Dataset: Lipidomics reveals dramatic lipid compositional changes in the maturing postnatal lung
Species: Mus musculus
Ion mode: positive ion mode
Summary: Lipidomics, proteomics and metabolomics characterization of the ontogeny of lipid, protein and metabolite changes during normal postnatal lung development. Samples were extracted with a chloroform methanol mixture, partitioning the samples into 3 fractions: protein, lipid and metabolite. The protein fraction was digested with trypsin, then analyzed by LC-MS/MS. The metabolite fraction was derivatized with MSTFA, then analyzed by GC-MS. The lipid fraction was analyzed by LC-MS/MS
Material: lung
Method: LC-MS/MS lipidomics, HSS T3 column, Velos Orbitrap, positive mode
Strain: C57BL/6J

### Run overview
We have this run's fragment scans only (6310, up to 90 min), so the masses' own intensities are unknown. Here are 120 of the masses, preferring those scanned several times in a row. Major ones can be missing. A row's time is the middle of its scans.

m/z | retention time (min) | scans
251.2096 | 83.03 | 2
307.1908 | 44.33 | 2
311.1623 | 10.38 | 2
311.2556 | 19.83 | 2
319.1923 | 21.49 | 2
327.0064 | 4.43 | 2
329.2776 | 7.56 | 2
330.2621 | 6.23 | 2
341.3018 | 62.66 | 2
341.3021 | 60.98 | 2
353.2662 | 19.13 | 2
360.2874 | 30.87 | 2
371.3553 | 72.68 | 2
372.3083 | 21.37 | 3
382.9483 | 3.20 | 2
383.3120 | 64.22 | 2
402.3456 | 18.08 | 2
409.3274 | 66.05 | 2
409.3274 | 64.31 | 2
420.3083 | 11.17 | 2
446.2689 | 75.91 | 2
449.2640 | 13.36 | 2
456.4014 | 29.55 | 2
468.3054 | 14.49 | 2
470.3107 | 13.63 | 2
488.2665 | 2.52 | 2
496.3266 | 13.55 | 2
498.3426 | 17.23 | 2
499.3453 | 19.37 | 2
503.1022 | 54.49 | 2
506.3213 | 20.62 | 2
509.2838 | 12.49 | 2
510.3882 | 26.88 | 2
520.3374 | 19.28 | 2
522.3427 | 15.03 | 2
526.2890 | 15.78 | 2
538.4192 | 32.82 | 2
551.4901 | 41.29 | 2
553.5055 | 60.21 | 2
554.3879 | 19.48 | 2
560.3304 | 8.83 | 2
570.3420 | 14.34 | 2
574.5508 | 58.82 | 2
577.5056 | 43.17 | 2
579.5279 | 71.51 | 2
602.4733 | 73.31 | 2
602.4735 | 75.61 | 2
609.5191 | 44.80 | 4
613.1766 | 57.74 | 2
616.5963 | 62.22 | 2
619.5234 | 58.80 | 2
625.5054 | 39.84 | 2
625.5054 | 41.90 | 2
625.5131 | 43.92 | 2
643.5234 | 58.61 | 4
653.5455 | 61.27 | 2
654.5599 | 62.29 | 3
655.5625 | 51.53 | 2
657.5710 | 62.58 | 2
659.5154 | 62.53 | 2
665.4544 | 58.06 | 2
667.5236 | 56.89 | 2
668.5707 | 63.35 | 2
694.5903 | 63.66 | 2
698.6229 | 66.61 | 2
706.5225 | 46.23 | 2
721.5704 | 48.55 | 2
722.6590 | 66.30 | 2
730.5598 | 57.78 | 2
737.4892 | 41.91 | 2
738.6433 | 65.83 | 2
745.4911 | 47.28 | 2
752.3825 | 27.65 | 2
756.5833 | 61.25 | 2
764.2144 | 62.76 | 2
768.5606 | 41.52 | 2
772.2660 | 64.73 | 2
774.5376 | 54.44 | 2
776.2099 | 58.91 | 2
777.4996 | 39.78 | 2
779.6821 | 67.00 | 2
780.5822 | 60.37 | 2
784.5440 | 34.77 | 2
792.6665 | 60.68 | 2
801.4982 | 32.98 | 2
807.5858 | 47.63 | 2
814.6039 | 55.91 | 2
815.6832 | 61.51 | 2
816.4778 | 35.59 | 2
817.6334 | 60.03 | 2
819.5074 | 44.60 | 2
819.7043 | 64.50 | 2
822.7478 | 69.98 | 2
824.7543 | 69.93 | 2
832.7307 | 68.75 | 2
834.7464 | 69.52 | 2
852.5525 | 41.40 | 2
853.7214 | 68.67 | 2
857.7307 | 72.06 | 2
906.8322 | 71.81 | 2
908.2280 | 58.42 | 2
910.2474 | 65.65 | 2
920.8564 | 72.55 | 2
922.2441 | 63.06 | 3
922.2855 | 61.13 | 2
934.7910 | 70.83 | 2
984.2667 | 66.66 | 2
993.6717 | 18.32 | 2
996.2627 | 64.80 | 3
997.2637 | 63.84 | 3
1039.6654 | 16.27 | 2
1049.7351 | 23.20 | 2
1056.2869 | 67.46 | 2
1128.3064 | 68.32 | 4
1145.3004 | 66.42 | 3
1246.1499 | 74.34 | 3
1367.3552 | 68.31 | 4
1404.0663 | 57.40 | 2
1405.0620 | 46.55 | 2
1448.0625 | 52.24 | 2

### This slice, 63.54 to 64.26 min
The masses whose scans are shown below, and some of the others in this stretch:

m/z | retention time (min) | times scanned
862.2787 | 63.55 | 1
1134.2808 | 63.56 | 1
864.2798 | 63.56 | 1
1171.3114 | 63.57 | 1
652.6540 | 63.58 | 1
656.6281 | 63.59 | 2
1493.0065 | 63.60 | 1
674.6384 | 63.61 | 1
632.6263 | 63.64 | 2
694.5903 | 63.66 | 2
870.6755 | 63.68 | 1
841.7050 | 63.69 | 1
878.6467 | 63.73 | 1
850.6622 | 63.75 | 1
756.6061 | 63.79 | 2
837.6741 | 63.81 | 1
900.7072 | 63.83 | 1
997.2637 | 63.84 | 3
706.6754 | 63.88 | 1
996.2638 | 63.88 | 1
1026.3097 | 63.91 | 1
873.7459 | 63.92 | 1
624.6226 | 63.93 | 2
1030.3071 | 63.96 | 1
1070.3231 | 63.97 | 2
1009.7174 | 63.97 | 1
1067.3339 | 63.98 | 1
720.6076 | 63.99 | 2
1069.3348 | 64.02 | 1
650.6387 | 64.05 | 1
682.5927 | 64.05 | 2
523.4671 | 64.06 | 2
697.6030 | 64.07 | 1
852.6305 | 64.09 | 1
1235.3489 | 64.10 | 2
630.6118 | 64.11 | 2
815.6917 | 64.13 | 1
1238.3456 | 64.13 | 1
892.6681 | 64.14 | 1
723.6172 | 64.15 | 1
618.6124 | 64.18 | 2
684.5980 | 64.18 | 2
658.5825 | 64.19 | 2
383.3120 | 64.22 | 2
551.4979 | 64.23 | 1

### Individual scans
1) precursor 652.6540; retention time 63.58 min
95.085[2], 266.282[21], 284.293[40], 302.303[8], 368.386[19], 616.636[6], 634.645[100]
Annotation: [M+H]+ of Cer 42:0;O2, C42H85NO3; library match, given at the level the spectrum supports.
Peak assignments:
  95.085 C7H11+
  266.282 C18H36N+
  284.293 C18H38NO+
  302.303 C18H40NO2+
  368.386 C24H50NO+
  616.636 C42H82NO+ (loss of 2 H2O)
  634.645 C42H84NO2+ (loss of H2O)

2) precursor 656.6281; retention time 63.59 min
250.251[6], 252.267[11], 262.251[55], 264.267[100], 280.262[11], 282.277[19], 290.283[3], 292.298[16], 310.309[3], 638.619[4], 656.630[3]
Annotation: Best ion formula, uncertain: C44H82NO2+.
Peak assignments:
  250.251 C17H32N+
  252.267 C17H34N+
  262.251 C18H32N+
  264.267 C18H34N+
  280.262 C18H34NO+
  282.277 C18H36NO+
  292.298 C20H38N+
  656.630 C44H82NO2+ (precursor)

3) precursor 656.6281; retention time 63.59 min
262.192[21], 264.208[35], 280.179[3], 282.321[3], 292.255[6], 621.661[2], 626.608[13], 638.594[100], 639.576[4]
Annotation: A weak lead: Cer 44:3;O2, C44H83NO3, [M+H-H2O]+. A better scan would help confirm this.
Peak assignments:
  262.192 C17H26O2+•
  638.594 C44H78O2+•

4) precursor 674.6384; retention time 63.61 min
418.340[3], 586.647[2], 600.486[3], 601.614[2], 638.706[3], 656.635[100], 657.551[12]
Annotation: Elutes with scan 1, and the two masses fit one molecule, C42H85NO3, as [M+H]+ there and [M+Na]+ here. Without that clue: Best ion formula, uncertain: C44H84NO3+. A better scan would help confirm this.

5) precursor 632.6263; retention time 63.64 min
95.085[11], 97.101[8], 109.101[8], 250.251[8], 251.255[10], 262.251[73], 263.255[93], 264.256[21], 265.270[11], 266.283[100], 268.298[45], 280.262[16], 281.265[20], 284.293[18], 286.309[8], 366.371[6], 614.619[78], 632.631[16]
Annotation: Best ion formula, uncertain: C42H82NO2+. A better scan would help confirm this.
Peak assignments:
  95.085 C7H11+
  97.101 C7H13+
  109.101 C8H13+
  250.251 C17H32N+
  262.251 C18H32N+
  266.283 C18H36N+
  268.298 C18H38N+
  280.262 C18H34NO+
  284.293 C18H38NO+
  286.309 C18H40NO+
  366.371 C24H48NO+
  614.619 C42H80NO+ (loss of H2O)
  632.631 C42H82NO2+ (precursor)
Candidates for C42H81NO2 [M+H]+, with the chance of each:
  N-[(E,2S,3R)-3-hydroxyoctadec-4-en-2-yl]tetracos-15-enamide, CCCCCCCCC=CCCCCCCCCCCCCCC(=O)NC(C)C(O)C=CCCCCCCCCCCCCC: 26%
  other: 74%

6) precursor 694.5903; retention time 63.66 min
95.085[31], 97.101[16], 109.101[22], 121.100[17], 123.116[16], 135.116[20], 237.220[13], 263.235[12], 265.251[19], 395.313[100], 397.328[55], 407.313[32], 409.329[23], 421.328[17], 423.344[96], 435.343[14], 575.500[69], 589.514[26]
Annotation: Level 3: TG 39:2 | C42H76O6 | [M+NH4]+.
Peak assignments:
  95.085 C7H11+
  97.101 C7H13+
  109.101 C8H13+
  121.100 C9H13+
  123.116 C9H15+
  135.116 C10H15+
  237.220 C16H29O+
  263.235 C18H31O+
  265.251 C18H33O+
  395.313 C24H43O4+
  397.328 C24H45O4+
  407.313 C25H43O4+
  409.329 C25H45O4+
  421.328 C26H45O4+
  423.344 C26H47O4+
  435.343 C27H47O4+
  575.500 C37H67O4+
  589.514 C38H69O4+

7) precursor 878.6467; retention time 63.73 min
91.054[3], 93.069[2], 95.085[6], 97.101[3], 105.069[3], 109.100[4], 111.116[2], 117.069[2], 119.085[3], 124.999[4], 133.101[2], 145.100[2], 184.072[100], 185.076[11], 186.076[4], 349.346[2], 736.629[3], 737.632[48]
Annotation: Best ion formula, uncertain: C51H91NO8P+. The selected precursor is its M+2 isotope peak.

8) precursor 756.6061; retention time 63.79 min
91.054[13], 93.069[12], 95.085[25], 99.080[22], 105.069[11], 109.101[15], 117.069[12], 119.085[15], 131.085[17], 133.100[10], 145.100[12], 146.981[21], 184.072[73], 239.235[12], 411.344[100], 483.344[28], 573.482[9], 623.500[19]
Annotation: [M+NH4]+ of TG 44:6, C47H78O6 (rule-based lipid annotation). Sum composition; the individual chains are not resolved.
Peak assignments:
  91.054 C7H7+
  93.069 C7H9+
  95.085 C7H11+
  99.080 C6H11O+
  105.069 C8H9+
  109.101 C8H13+
  117.069 C9H9+
  119.085 C9H11+
  131.085 C10H11+
  133.100 C10H13+
  145.100 C11H13+
  239.235 C16H31O+
  411.344 C25H47O4+
  483.344 C31H47O4+
  573.482 C37H65O4+
  623.500 C41H67O4+

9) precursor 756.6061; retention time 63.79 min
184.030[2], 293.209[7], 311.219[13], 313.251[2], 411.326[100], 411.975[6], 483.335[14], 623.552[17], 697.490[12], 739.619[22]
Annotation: The ion is C47H82NO6+. A better scan would help confirm this.

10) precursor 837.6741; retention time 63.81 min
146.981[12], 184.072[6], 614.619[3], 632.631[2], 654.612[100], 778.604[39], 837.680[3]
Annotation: Probably SM 42:1;O2, C47H95N2O6P, as [M+Na]+.
Peak assignments:
  146.981 C2H5NaO4P+
  778.604 C44H86NNaO6P+ (loss of C3H9N)
  837.680 C47H95N2NaO6P+ (precursor)

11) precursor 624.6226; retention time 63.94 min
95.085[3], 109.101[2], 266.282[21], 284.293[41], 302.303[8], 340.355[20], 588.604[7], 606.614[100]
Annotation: A weak lead: Cer 40:0;O2, C40H81NO3, [M+H]+.
Peak assignments:
  266.282 C18H36N+
  284.293 C18H38NO+
  302.303 C18H40NO2+
  340.355 C22H46NO+
  588.604 C40H78NO+ (loss of 2 H2O)
  606.614 C40H80NO2+ (loss of H2O)

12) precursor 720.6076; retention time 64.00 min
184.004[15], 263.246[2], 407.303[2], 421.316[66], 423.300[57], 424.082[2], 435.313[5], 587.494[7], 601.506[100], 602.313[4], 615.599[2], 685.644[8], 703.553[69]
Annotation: Best ion formula, uncertain: C44H82NO6+.
Peak assignments:
  421.316 C25H43NO4+•
  601.506 C38H67NO4+•

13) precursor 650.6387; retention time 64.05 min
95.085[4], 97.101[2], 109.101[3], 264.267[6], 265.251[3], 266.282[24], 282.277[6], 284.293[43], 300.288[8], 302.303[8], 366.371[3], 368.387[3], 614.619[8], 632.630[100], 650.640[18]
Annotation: C42H84NO3+; most likely C42H83NO3 as [M+H]+. No structure assigned.
Peak assignments:
  95.085 C7H11+
  264.267 C18H34N+
  266.282 C18H36N+
  282.277 C18H36NO+
  284.293 C18H38NO+
  300.288 C18H38NO2+
  302.303 C18H40NO2+
  614.619 C42H80NO+ (loss of 2 H2O)
  632.630 C42H82NO2+ (loss of H2O)
  650.640 C42H84NO3+ (precursor)

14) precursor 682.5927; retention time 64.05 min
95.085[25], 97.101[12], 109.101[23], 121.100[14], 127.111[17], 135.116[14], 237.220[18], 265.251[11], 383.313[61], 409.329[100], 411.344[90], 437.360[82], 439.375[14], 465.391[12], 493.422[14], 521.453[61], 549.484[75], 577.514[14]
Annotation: Lipid: TG 38:1 (C41H76O6, [M+NH4]+).
Peak assignments:
  95.085 C7H11+
  97.101 C7H13+
  109.101 C8H13+
  121.100 C9H13+
  127.111 C8H15O+
  135.116 C10H15+
  237.220 C16H29O+
  265.251 C18H33O+
  383.313 C23H43O4+
  409.329 C25H45O4+
  411.344 C25H47O4+
  437.360 C27H49O4+
  439.375 C27H51O4+
  465.391 C29H53O4+
  493.422 C31H57O4+
  521.453 C33H61O4+
  549.484 C35H65O4+
  577.514 C37H69O4+

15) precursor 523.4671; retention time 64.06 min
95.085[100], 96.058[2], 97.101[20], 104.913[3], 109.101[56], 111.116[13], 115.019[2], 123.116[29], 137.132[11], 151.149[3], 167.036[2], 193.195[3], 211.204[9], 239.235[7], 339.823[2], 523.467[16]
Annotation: Best ion formula, uncertain: C33H63O4+.
Peak assignments:
  95.085 C7H11+
  97.101 C7H13+
  109.101 C8H13+
  111.116 C8H15+
  123.116 C9H15+
  137.132 C10H17+
  211.204 C14H27O+
  239.235 C16H31O+
  523.467 C33H63O4+ (precursor)

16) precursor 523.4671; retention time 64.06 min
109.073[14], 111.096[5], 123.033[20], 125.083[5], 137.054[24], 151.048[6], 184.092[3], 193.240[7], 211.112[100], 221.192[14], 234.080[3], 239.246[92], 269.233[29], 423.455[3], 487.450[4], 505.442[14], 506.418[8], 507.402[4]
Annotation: The ion is C33H63O4+. A better scan would help confirm this.

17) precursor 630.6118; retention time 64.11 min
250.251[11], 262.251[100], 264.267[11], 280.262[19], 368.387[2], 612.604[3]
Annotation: The ion is C42H80NO2+. Class: Fatty Acyls.
Peak assignments:
  250.251 C17H32N+
  262.251 C18H32N+
  264.267 C18H34N+
  280.262 C18H34NO+

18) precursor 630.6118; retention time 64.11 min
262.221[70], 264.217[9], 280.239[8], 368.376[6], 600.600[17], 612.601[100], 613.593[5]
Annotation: The ion is C42H80NO2+. A better scan would help confirm this.

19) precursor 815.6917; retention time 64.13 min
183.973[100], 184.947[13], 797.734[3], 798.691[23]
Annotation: Best ion formula, uncertain: C47H96N2O6P+. Some main peaks are unassigned, so the spectrum may be mixed.

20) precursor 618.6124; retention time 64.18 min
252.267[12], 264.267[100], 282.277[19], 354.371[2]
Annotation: The ion is C41H80NO2+.
Peak assignments:
  252.267 C17H34N+
  264.267 C18H34N+
  282.277 C18H36NO+

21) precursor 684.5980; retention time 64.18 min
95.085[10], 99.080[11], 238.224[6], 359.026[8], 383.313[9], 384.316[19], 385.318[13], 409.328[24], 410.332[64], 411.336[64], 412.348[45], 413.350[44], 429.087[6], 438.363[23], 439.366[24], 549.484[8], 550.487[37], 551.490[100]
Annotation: Fragments with one fitting formula: 99.080 C6H11O+, 95.085 C7H11+. No formula scored well. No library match.

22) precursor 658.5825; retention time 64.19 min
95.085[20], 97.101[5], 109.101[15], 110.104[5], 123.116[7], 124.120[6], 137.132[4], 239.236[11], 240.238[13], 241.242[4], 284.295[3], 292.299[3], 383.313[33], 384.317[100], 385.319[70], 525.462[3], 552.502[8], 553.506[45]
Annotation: Fragments with one fitting formula: 123.116 C9H15+, 109.101 C8H13+, 97.101 C7H13+, 95.085 C7H11+. No formula scored well. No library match.

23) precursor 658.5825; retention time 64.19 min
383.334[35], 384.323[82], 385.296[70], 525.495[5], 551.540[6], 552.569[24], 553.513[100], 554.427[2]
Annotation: Ranked ion formulas (unconfirmed): C41H76N3O3+ 0.47. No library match.

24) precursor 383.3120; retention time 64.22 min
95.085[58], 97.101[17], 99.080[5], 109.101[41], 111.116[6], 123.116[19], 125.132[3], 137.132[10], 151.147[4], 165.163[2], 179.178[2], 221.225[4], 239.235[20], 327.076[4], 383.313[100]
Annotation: Best ion formula, uncertain: C23H43O4+.
Peak assignments:
  95.085 C7H11+
  97.101 C7H13+
  99.080 C6H11O+
  109.101 C8H13+
  111.116 C8H15+
  123.116 C9H15+
  125.132 C9H17+
  137.132 C10H17+
  151.147 C11H19+
  221.225 C16H29+
  239.235 C16H31O+
  383.313 C23H43O4+ (precursor)

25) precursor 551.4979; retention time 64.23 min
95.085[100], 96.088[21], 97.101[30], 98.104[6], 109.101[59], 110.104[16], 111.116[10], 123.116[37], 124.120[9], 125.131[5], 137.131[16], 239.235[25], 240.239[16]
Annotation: The ion is C35H67O4+.
Peak assignments:
  95.085 C7H11+
  97.101 C7H13+
  109.101 C8H13+
  111.116 C8H15+
  123.116 C9H15+
  125.131 C9H17+
  137.131 C10H17+
  239.235 C16H31O+

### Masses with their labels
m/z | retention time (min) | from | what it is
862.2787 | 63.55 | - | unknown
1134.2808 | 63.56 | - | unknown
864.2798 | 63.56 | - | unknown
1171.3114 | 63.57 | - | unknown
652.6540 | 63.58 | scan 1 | putatively Cer 42:0;O2, C42H85NO3 [M+H]+
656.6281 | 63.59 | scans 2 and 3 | tentatively Cer 44:3;O2, C44H83NO3 [M+H-H2O]+
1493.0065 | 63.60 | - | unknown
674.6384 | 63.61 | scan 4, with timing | tentatively C44H84NO3+, though it may just be [M+Na]+ of the molecule that gives 652.6540 (putatively Cer 42:0;O2)
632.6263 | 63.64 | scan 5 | tentatively C42H82NO2+
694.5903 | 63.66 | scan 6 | TG 39:2, C42H76O6 [M+NH4]+
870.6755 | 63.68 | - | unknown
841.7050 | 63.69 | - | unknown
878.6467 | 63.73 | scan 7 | perhaps an isotope peak of C51H91NO8P+
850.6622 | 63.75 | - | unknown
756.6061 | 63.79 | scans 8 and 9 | TG 44:6, C47H78O6 [M+NH4]+
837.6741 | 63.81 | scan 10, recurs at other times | likely SM 42:1;O2, C47H95N2O6P [M+Na]+ (perhaps background, or a peak's tail)
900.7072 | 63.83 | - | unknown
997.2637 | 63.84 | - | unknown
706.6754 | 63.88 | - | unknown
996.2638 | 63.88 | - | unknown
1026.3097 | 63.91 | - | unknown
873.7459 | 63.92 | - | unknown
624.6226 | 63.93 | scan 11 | tentatively Cer 40:0;O2, C40H81NO3 [M+H]+
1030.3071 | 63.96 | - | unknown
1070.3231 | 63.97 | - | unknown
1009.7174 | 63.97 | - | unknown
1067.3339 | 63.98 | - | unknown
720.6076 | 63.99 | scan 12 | tentatively C44H82NO6+
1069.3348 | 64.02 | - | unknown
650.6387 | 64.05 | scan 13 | probably C42H83NO3 [M+H]+
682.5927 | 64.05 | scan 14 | TG 38:1, C41H76O6 [M+NH4]+
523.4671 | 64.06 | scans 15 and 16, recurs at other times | tentatively C33H63O4+ (perhaps background, or a peak's tail)
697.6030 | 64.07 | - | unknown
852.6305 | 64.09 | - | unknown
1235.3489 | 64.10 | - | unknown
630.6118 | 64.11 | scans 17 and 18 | C42H80NO2+
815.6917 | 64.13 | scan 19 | tentatively C47H96N2O6P+ (the spectrum may be mixed)
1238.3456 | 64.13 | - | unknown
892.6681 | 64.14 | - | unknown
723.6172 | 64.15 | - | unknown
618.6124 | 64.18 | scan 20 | C41H80NO2+
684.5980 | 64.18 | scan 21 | unknown
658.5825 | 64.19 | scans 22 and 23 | unknown
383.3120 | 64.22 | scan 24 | tentatively C23H43O4+
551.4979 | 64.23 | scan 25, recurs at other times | C35H67O4+ (perhaps background, or a peak's tail)